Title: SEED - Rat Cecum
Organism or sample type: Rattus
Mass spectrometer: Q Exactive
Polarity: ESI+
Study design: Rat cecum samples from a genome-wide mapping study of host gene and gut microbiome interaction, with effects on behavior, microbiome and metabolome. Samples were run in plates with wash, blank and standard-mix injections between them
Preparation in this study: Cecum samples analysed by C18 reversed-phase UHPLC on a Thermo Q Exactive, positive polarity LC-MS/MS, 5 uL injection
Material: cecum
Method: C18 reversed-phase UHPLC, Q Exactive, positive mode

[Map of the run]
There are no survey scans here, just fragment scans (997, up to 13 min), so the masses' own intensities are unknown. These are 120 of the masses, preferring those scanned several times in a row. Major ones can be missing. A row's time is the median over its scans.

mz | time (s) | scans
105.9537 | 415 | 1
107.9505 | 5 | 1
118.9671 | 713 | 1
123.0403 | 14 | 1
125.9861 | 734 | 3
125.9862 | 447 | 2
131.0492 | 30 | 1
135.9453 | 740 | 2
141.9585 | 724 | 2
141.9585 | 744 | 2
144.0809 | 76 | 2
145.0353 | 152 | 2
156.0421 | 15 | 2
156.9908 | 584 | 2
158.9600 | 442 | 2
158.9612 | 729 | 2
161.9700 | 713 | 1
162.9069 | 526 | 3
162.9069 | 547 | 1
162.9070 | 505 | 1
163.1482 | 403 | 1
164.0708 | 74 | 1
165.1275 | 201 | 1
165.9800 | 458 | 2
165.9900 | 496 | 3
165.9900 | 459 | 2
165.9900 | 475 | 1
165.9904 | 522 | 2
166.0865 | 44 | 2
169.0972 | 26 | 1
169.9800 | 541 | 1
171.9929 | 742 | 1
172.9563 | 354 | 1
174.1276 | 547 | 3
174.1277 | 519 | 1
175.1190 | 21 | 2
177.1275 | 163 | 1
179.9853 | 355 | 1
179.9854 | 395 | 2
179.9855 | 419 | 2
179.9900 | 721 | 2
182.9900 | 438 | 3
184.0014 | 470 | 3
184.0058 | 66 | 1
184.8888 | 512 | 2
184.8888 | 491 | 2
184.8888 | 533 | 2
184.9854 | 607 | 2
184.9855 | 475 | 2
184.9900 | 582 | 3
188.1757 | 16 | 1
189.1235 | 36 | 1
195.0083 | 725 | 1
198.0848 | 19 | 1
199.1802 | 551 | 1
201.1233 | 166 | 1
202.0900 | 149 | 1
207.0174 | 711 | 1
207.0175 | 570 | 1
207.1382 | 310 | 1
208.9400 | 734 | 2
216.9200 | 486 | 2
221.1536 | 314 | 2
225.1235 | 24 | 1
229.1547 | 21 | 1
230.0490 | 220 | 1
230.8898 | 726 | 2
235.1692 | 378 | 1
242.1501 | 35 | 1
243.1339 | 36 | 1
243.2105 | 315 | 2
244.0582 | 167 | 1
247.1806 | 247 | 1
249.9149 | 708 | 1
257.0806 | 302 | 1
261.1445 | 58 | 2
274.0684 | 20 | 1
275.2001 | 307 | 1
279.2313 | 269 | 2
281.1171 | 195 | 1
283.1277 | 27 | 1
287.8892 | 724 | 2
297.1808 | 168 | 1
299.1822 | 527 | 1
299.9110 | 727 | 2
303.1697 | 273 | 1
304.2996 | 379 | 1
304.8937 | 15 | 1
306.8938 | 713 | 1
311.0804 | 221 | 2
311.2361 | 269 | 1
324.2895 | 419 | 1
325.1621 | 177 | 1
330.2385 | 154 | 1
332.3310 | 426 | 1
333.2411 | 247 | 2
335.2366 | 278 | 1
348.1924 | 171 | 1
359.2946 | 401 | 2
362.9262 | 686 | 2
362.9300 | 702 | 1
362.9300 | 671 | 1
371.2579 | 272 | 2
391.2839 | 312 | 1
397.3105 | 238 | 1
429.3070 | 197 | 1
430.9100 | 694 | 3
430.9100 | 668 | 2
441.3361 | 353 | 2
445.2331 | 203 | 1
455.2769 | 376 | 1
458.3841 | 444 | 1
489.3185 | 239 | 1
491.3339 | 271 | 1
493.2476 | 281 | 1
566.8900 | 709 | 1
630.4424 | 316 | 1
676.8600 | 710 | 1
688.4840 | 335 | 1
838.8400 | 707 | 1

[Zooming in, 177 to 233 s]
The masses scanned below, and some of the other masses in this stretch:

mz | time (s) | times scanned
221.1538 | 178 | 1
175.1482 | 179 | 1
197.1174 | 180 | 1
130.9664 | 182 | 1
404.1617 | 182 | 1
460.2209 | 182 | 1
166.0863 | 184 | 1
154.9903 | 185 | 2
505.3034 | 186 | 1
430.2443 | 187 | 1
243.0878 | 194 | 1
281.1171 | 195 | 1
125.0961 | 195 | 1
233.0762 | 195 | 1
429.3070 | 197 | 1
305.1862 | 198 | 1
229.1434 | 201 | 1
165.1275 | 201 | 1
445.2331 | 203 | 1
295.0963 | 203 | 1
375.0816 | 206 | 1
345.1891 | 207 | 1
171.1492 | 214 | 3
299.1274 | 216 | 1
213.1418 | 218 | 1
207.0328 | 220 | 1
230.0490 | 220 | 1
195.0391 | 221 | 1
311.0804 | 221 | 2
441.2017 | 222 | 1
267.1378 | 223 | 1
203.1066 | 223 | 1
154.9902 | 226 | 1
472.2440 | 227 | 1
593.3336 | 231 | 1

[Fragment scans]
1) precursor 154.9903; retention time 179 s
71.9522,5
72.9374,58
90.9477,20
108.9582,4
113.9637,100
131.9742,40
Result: Likely inorganic or metal-containing ion.

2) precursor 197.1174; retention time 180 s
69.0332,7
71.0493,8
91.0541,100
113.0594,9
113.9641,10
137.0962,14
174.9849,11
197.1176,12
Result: Mass differences fit C2H4O2 to 137.0962. Fragments: 137.0962 C9H13O+, 113.0594 C6H9O2+, 91.0541 C7H7+, 71.0493 C4H7O+, 69.0332 C4H5O+. Best ion formula, uncertain: C11H17O3+.
Ranked candidates for C11H16O3 [M+H]+:
- 2-(2-phenylmethoxyethoxy)ethanol, OCCOCCOCc1ccccc1, p=0.10
- something else, p=0.90

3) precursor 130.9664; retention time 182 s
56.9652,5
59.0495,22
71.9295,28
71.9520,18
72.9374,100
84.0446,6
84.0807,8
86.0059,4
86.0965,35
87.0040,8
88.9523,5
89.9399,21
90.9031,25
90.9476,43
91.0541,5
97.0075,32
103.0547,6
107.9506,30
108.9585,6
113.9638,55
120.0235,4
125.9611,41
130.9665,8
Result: Likely inorganic or metal-containing ion.

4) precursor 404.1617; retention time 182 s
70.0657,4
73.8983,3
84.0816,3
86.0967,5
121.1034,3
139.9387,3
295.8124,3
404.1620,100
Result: Composition C18H27N3NaO4S+; not identified further. This ion alone may not settle the call.

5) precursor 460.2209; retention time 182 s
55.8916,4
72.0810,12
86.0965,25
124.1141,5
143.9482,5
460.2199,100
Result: Best ion formula, uncertain: C25H31N3NaO4+. This scan alone may not settle the call.
Ranked candidates for C25H31N3O4 [M+Na]+:
- Dicoumaroyl Spermidine, O=C(C=Cc1ccc(O)cc1)NCCCCNCCCNC(=O)C=Cc1ccc(O)cc1, p=0.10
- O=C1CC(c2ccc(O)cc2)NCCCN(C(=O)C=Cc2ccc(O)cc2)CCCCN1, p=0.09
- Lunarine, O=C1CCC23C=CC(=O)NCCCCNCCCNC(=O)C=Cc4ccc(c2c4)OC3C1, p=0.06
- something else, p=0.75

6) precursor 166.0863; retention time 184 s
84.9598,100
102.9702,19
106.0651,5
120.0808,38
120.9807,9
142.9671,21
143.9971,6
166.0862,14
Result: Mass differences fit CH2O2 to 120.0808. Composition C9H12NO2+; not identified further. Some main peaks are unassigned, so the spectrum may be mixed.

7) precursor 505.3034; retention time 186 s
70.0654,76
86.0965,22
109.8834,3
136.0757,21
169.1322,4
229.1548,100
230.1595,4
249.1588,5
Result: Assigned ions: 229.1548 C11H21N2O3+, 86.0965 C5H12N+, 70.0654 C4H8N+. [M+H]+ of C26H40N4O6; a weak lead is CCC(C)C(NC(=O)C1CCCN1C(=O)C(NC(=O)C(N)Cc1ccc(O)cc1)C(C)CC)C(=O)O or something close to it.

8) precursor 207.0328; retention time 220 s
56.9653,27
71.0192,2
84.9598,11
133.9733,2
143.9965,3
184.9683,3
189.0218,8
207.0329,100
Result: Likely inorganic or metal-containing ion.

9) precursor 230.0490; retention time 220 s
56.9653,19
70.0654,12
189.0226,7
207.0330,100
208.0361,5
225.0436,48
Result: Likely siloxane background ion.

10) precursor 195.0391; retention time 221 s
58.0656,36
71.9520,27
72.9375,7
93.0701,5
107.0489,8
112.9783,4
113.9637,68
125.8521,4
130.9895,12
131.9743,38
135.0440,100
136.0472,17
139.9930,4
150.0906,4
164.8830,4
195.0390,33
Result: No formula scored well. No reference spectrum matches.

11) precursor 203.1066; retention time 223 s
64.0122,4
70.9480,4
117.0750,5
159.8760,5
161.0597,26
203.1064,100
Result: Mass differences fit C3H6 to 161.0597. Ion C13H15O2+, likely [M+H]+ of C13H14O2; structure open.

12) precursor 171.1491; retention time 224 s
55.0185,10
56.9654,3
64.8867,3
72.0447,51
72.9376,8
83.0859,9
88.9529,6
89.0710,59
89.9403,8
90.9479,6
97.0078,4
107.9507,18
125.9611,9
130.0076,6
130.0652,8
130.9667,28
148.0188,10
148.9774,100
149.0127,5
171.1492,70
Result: Best ion formula, uncertain: C9H19N2O+.

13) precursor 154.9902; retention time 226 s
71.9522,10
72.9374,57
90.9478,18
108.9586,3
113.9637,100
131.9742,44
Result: Likely inorganic or metal-containing ion.

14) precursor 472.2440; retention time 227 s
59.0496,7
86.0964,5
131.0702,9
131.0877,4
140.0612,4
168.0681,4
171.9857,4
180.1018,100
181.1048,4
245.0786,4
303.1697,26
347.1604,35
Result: Small ions: 131.0702 C6H11O3+, 86.0964 C5H12N+, 59.0496 C3H7O+. No formula scored well. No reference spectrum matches.

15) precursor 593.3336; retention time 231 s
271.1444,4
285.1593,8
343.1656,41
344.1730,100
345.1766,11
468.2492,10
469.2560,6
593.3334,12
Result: Assigned ions: 468.2492 C26H34N3O5+, 343.1656 C19H23N2O4+, 285.1593 C17H21N2O2+. Ion C33H45N4O6+, likely [M+H]+ of C33H44N4O6; structure open. Class: Tetrapyrroles and derivatives.
Ranked candidates for C33H44N4O6 [M+H]+:
- CCC1=C(C)C(Cc2[nH]c(C=C3N=C(CC4NC(=O)C(C)C4CC)C(C)=C3CCC(=O)O)c(CCC(=O)O)c2C)NC1=O (in silico), p=0.16
- something else, p=0.84

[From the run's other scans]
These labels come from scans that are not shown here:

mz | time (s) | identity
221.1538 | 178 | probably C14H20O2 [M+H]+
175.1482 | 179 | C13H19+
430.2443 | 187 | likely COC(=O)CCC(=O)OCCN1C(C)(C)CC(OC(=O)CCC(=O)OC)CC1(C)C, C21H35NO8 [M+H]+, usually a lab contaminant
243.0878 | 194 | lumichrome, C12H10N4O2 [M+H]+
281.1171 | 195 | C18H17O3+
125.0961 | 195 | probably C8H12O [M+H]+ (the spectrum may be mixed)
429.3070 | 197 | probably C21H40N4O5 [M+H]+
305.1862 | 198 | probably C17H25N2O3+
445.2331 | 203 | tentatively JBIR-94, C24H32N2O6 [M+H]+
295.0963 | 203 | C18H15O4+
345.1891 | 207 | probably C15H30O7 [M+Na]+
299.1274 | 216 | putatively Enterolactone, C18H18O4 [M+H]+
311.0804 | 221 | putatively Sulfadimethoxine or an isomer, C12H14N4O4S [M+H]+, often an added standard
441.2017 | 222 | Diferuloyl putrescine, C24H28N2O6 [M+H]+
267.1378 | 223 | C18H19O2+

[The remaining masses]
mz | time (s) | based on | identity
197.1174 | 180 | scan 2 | tentatively C11H17O3+
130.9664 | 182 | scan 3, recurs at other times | probably an inorganic or metal-containing ion (perhaps background, or a peak's tail)
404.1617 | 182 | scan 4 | probably C18H27N3NaO4S+
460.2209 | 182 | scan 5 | tentatively C25H31N3NaO4+
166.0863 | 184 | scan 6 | probably C9H12NO2+ (the spectrum may be mixed)
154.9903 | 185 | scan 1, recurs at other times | probably an inorganic or metal-containing ion (perhaps background, or a peak's tail)
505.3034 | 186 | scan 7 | tentatively CCC(C)C(NC(=O)C1CCCN1C(=O)C(NC(=O)C(N)Cc1ccc(O)cc1)C(C)CC)C(=O)O or an isomer, C26H40N4O6 [M+H]+
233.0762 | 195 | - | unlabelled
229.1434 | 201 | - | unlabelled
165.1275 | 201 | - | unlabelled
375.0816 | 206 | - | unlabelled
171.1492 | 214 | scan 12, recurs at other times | tentatively C9H19N2O+ (perhaps background, or a peak's tail)
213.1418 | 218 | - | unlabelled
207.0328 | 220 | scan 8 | probably an inorganic or metal-containing ion
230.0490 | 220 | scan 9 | probably a siloxane background ion
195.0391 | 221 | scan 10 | unlabelled
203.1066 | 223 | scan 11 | probably C13H14O2 [M+H]+
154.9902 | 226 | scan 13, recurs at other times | probably an inorganic or metal-containing ion (perhaps background, or a peak's tail)
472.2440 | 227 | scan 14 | unlabelled
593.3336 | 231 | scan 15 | probably C33H44N4O6 [M+H]+